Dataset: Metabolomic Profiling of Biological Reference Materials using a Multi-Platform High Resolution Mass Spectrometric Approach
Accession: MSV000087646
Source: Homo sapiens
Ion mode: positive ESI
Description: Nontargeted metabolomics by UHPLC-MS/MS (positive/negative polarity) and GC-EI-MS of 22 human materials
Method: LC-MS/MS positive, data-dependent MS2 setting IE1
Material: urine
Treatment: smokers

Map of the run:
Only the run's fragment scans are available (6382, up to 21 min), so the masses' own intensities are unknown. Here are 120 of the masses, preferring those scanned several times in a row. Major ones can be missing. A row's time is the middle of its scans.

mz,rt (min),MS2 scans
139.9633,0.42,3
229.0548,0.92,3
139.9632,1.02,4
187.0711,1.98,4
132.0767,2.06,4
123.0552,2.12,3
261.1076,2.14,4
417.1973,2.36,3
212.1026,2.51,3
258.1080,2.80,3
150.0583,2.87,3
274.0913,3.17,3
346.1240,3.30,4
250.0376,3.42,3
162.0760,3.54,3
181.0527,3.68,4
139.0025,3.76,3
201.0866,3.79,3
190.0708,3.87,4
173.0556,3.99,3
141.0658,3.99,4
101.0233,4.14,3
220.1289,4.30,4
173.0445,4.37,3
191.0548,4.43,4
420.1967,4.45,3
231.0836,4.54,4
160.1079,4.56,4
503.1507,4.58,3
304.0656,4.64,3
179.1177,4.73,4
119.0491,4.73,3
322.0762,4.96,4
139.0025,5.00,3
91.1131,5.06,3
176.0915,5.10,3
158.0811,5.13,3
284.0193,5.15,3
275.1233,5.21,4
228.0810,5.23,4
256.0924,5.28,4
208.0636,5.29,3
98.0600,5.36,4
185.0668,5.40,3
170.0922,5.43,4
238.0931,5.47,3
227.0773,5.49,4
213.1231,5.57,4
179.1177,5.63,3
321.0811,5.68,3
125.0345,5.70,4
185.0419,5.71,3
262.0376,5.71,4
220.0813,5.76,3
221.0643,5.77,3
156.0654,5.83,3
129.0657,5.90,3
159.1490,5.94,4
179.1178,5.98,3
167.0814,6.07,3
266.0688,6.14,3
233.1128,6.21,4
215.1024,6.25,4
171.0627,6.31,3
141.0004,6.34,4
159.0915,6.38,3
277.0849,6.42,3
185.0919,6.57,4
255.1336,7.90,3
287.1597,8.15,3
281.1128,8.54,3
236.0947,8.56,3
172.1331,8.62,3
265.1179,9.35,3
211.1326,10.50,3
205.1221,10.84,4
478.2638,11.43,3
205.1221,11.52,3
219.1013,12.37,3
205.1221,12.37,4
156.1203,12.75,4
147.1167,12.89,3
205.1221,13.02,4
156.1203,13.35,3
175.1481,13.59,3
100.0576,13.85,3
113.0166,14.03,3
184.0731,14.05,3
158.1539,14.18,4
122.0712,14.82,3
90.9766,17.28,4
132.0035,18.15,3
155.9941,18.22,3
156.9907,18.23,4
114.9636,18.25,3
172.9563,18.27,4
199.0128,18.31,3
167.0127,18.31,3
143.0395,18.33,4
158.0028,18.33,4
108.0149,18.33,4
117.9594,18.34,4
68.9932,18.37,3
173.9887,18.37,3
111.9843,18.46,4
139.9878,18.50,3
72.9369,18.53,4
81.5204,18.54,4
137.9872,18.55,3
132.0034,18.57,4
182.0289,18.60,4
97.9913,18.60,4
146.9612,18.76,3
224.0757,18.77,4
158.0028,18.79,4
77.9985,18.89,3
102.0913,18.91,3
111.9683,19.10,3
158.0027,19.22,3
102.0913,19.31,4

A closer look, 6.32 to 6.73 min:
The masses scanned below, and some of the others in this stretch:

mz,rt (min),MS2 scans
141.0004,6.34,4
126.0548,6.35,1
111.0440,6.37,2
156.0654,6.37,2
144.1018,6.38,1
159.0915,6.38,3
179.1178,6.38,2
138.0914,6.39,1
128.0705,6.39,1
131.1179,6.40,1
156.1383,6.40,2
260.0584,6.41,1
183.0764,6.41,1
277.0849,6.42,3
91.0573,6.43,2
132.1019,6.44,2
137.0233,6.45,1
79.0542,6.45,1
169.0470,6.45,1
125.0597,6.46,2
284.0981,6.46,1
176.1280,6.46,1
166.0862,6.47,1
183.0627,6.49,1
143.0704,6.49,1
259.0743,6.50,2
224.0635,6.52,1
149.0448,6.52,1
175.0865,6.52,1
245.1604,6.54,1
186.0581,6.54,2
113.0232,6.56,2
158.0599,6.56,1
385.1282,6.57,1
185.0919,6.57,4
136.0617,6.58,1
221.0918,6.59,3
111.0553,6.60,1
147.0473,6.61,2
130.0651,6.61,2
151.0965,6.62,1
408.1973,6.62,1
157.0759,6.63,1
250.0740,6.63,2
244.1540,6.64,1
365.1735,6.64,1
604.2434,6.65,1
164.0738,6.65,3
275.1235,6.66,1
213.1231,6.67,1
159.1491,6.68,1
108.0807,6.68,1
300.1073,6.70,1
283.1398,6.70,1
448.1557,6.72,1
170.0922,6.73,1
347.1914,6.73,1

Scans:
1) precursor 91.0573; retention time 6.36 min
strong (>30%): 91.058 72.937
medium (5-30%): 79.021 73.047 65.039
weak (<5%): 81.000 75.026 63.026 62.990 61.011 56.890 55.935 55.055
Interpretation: Losses from the precursor: H2O to 73.047.

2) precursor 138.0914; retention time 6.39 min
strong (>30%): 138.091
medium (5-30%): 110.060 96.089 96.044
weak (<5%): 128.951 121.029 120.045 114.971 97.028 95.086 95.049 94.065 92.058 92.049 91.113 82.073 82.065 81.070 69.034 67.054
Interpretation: The ion is C8H12NO+. (p = 0.94).
Peaks:
m/z 138.091 C8H12NO+ precursor
m/z 110.060 C6H8NO+ (C2H4 lost)
m/z 96.044 C5H6NO+ (C3H6 lost)
m/z 95.086 C7H11+ (HNCO lost)
m/z 95.049 C6H7O+ (C2H5N lost)
m/z 94.065 C6H8N+ (C2H4O lost)
m/z 92.049 C6H6N+ (C2H6O lost)
m/z 82.065 C5H8N+ (C3H4O lost)
m/z 81.070 C6H9+ (C2H3NO lost)
m/z 69.034 C4H5O+ (C4H7N lost)
m/z 67.054 C5H7+ (C3H5NO lost)

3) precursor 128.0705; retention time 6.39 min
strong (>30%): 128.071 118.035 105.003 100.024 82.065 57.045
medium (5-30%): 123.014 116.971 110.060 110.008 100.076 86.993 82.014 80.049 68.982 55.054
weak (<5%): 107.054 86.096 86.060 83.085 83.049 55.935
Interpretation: Best ion formula, uncertain: C6H10NO2+.

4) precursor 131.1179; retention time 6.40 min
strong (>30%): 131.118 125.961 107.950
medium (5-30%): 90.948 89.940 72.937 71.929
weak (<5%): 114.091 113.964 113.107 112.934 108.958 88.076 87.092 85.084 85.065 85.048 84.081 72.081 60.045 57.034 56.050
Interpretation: The ion is C6H15N2O+. Much of the strong signal is not assigned to this ion.

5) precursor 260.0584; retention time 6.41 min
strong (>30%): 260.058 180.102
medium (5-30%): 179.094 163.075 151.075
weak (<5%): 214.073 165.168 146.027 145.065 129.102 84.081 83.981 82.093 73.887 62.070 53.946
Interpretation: C10H14NO5S+; most likely C10H13NO5S as [M+H]+. No structure assigned. (p = 0.98).
Peaks:
m/z 260.058 C10H14NO5S+ precursor
m/z 180.102 C10H14NO2+ (SO3 lost)
m/z 163.075 C10H11O2+ (H3NO3S lost)
m/z 151.075 C9H11O2+
m/z 84.081 C5H10N+
Structure candidates for C10H13NO5S [M+H]+, most likely first:
CC1NCCc2cc(OS(=O)(=O)O)c(O)cc21 (in silico): 9%
CC1NCCc2cc(O)c(OS(=O)(=O)O)cc21 (in silico): 7%
not listed: 84%

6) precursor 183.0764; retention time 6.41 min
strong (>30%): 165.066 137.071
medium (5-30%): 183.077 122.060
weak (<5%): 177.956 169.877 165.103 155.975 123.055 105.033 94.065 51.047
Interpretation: C8H11N2O3+; most likely C8H10N2O3 as [M+H]+. No structure assigned. (p = 0.92).
Peaks:
m/z 183.077 C8H11N2O3+ precursor
m/z 165.066 C8H9N2O2+ (H2O lost)
m/z 137.071 C7H9N2O+ (CH2O2 lost)
m/z 122.060 C7H8NO+ (CH3NO2 lost)

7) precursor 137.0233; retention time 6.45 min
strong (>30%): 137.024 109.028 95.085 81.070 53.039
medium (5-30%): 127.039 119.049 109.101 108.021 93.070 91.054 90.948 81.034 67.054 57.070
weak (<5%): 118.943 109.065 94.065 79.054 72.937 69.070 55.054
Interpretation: Best ion formula, uncertain: C7H5O3+. This spectrum alone may not be enough to confirm it.

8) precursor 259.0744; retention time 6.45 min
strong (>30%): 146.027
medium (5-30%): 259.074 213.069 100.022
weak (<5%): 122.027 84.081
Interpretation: Best ion formula, uncertain: C10H15N2O4S+. (p = 0.78).
Peaks:
m/z 259.074 C10H15N2O4S+ precursor
m/z 213.069 C9H13N2O2S+ (CH2O2 lost)
m/z 146.027 C5H8NO2S+
m/z 100.022 C4H6NS+

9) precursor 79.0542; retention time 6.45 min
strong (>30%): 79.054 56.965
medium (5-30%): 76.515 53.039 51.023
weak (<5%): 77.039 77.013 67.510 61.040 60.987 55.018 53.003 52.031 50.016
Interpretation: The ion is C6H7+.

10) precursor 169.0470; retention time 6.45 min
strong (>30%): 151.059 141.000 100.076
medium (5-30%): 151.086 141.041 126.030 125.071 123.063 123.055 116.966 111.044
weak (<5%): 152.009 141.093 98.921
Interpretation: Best ion formula, uncertain: C6H10NaO4+. Another ion of the same compound would help confirm this. Much of the strong signal is not assigned to this ion.

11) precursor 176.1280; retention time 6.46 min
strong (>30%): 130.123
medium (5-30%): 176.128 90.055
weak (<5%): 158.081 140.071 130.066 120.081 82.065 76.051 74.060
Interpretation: Tentatively 2-(2-hydroxyethylamino)-4-methylpentanoic acid, CC(C)CC(NCCO)C(=O)O or a related isomer (C8H17NO3, [M+H]+). (p = 0.55). Likely class: Carboxylic acids and derivatives.
Peaks:
m/z 176.128 C8H18NO3+ precursor
m/z 130.123 C7H16NO+ (CH2O2 lost)
m/z 90.055 C3H8NO2+ (C5H10O lost)

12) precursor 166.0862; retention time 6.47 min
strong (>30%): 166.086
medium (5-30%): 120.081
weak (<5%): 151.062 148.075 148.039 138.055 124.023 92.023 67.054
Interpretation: Tentatively Atrolactamide, CC(O)(C(N)=O)c1ccccc1 (C9H11NO2, [M+H]+). (p = 0.52).
Peaks:
m/z 166.086 C9H12NO2+ precursor
m/z 151.062 C8H9NO2+•
m/z 148.075 C9H10NO+ (H2O lost)
m/z 138.055 C7H8NO2+ (C2H4 lost)
m/z 120.081 C8H10N+ (CH2O2 lost)
m/z 67.054 C5H7+ (C4H5NO2 lost)
Structure candidates for C9H11NO2 [M+H]+, most likely first:
Atrolactamide, CC(O)(C(N)=O)c1ccccc1: 52%
not listed: 48%

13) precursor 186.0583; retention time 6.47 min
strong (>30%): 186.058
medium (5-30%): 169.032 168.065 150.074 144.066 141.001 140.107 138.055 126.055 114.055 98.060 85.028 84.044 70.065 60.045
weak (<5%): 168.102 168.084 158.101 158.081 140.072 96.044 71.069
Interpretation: Best ion formula, uncertain: C8H12NO2S+. (p = 0.60).
Peaks:
m/z 186.058 C8H12NO2S+ precursor
m/z 169.032 C8H9O2S+ (NH3 lost)
m/z 141.001 C6H5O2S+ (C2H7N lost)
m/z 138.055 C7H8NO2+ (CH4S lost)
m/z 126.055 C6H8NO2+ (C2H4S lost)
m/z 114.055 C5H8NO2+ (C3H4S lost)
m/z 98.060 C5H8NO+ (C3H4OS lost)
m/z 96.044 C5H6NO+ (C3H6OS lost)
m/z 85.028 C4H5O2+
m/z 84.044 C4H6NO+
m/z 70.065 C4H8N+
m/z 60.045 C2H6NO+

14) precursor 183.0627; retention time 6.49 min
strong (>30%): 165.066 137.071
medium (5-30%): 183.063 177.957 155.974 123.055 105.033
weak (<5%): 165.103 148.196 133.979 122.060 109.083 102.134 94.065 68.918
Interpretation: Low-mass fragments fit 137.071 C7H9N2O+, 123.055 C6H7N2O+.

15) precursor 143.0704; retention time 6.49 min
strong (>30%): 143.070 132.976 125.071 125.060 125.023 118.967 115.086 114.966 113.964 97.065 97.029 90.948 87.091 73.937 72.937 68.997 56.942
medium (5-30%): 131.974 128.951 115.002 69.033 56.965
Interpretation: Best ion formula, uncertain: C7H11O3+.

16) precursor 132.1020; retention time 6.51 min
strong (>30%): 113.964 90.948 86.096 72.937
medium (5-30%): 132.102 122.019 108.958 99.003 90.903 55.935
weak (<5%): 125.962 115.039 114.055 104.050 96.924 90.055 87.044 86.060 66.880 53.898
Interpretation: The ion is C6H14NO2+. Much of the strong signal is not assigned to this ion.

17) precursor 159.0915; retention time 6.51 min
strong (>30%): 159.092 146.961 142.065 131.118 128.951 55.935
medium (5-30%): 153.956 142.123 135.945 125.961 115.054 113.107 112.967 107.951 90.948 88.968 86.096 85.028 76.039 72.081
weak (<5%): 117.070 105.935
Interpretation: C10H11N2+; most likely C10H10N2 as [M+H]+. No structure assigned. Much of the strong signal is not assigned to this ion.

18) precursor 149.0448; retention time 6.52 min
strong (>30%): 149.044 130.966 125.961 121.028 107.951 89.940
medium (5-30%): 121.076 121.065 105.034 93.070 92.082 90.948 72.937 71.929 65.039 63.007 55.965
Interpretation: No annotation.

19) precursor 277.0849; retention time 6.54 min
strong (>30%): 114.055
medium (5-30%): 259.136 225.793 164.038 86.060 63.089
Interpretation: C10H17N2O5S+; most likely C10H16N2O5S as [M+H]+. No structure assigned. (p = 0.81). Likely class: Carboxylic acids and derivatives.
Peaks:
m/z 164.038 C5H10NO3S+
m/z 114.055 C5H8NO2+
m/z 86.060 C4H8NO+

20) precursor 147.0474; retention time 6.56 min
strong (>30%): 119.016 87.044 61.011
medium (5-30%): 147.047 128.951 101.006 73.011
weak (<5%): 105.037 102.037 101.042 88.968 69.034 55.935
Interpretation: Best ion formula, uncertain: C6H11O2S+. (p = 0.90).
Peaks:
m/z 147.047 C6H11O2S+ precursor
m/z 119.016 C4H7O2S+ (C2H4 lost)
m/z 101.006 C4H5OS+ (C2H6O lost)
m/z 87.044 C4H7O2+ (C2H4S lost)
m/z 73.011 C3H5S+ (C3H6O2 lost)
m/z 61.011 C2H5S+ (C4H6O2 lost)

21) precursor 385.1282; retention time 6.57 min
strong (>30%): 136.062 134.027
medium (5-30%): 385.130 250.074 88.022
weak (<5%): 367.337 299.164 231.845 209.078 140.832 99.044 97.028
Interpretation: C14H20N6O5S, seen as [M+H]+. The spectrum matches S-adenosylhomocysteine, n1cnc2c(ncn2C2OC(CSCCC(N)C(=O)O)C(O)C2O)c1N (MSI level 2). Compound class: Nucleosides, nucleotides, and analogues / 5-deoxyribonucleosides.
Peaks:
m/z 385.130 C14H21N6O5S+ precursor
m/z 250.074 C9H16NO5S+
m/z 136.062 C5H6N5+ protonated adenine
m/z 134.027 C4H8NO2S+
m/z 99.044 C5H7O2+
m/z 97.028 C5H5O2+
m/z 88.022 C3H6NS+

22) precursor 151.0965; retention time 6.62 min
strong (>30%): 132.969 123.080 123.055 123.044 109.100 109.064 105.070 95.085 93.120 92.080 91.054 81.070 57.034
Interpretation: Best ion formula, uncertain: C6H15O4+.

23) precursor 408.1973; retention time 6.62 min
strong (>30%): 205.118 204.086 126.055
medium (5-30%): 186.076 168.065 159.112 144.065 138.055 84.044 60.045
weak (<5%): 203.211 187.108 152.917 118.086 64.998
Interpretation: C16H30N3O9+; most likely C16H29N3O9 as [M+H]+. No structure assigned. (p = 0.98). Likely class: Organooxygen compounds.
Peaks:
m/z 205.118 C8H17N2O4+
m/z 204.086 C8H14NO5+
m/z 186.076 C8H12NO4+
m/z 168.065 C8H10NO3+
m/z 159.112 C7H15N2O2+
m/z 144.065 C6H10NO3+
m/z 138.055 C7H8NO2+
m/z 126.055 C6H8NO2+
m/z 84.044 C4H6NO+
m/z 60.045 C2H6NO+
Structure candidates for C16H29N3O9 [M+H]+, most likely first:
CC(=O)NC1C(OCC(N)C(=O)NC(C(=O)O)C(C)C)OC(CO)C(O)C1O (in silico): 20%
not listed: 80%

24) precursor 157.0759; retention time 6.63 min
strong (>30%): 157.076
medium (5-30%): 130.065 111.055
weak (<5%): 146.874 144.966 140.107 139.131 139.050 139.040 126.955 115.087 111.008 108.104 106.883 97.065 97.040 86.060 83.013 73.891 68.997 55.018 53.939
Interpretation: Best ion formula, uncertain: C10H9N2+. May be an in-source fragment. (p = 0.87).
Peaks:
m/z 157.076 C10H9N2+ precursor
m/z 130.065 C9H8N+ (HCN lost)

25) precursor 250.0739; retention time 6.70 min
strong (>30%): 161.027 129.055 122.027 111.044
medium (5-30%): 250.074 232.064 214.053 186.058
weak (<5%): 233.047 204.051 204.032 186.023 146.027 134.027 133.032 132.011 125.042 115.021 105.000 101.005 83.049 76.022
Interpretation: C9H16NO5S+; most likely C9H15NO5S as [M+H]+. No structure assigned. (p = 0.93). Likely class: Carboxylic acids and derivatives.
Peaks:
m/z 250.074 C9H16NO5S+ precursor
m/z 232.064 C9H14NO4S+ (H2O lost)
m/z 214.053 C9H12NO3S+ (2 H2O lost)
m/z 186.058 C8H12NO2S+ (CH2O2 + H2O lost)
m/z 161.027 C6H9O3S+ (C3H7NO2 lost)
m/z 133.032 C5H9O2S+
m/z 129.055 C6H9O3+
m/z 122.027 C3H8NO2S+
m/z 111.044 C6H7O2+
Structure candidates for C9H15NO5S [M+H]+, most likely first:
CCC(=O)CC(SCC(N)C(=O)O)C(=O)O (in silico): 12%
not listed: 88%

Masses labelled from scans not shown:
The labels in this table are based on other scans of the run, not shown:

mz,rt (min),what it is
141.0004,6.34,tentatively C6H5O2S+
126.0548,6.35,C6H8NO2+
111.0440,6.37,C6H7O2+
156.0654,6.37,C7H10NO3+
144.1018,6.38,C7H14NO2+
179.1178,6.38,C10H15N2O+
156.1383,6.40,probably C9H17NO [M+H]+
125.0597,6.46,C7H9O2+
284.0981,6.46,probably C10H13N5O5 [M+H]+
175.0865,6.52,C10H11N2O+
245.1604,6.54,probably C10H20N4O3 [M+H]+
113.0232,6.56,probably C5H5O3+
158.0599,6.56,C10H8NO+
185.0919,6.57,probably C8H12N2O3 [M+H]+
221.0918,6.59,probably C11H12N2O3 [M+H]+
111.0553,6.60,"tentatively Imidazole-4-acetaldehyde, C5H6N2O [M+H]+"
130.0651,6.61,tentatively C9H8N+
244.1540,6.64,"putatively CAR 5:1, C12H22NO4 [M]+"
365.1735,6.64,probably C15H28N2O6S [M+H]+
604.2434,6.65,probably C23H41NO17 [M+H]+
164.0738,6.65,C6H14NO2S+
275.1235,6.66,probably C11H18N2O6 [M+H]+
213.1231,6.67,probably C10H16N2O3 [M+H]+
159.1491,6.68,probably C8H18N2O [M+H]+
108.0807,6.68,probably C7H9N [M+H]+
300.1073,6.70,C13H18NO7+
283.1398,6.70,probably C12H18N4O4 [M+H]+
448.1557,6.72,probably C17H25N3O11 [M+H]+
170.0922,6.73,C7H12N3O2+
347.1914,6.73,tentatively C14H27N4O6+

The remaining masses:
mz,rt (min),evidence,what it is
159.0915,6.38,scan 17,probably C10H10N2 [M+H]+ (the spectrum may be mixed)
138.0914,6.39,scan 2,C8H12NO+
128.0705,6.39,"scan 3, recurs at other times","tentatively C6H10NO2+ (perhaps background, or a peak's tail)"
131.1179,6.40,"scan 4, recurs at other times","probably C6H15N2O+ (the spectrum may be mixed) (perhaps background, or a peak's tail)"
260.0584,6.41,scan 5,probably C10H13NO5S [M+H]+
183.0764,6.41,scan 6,probably C8H10N2O3 [M+H]+
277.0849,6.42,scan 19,probably C10H16N2O5S [M+H]+
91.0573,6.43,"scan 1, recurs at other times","not assigned (perhaps background, or a peak's tail)"
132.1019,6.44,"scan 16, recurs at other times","probably C6H14NO2+ (the spectrum may be mixed) (perhaps background, or a peak's tail)"
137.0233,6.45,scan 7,tentatively C7H5O3+
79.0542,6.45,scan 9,probably C6H7+
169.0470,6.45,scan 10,tentatively C6H10NaO4+ (the spectrum may be mixed)
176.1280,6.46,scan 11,"tentatively 2-(2-hydroxyethylamino)-4-methylpentanoic acid or an isomer, C8H17NO3 [M+H]+"
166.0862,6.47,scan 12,"tentatively Atrolactamide, C9H11NO2 [M+H]+"
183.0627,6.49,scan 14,not assigned
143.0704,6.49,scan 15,tentatively C7H11O3+
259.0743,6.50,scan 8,tentatively C10H15N2O4S+
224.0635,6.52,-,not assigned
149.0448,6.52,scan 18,not assigned
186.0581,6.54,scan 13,tentatively C8H12NO2S+
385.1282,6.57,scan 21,"putatively S-adenosylhomocysteine, C14H20N6O5S [M+H]+"
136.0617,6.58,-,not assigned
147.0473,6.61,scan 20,tentatively C6H11O2S+
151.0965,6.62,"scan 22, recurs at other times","tentatively C6H15O4+ (perhaps background, or a peak's tail)"
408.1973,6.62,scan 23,probably C16H29N3O9 [M+H]+
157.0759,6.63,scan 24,tentatively C10H9N2+
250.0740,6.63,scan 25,probably C9H15NO5S [M+H]+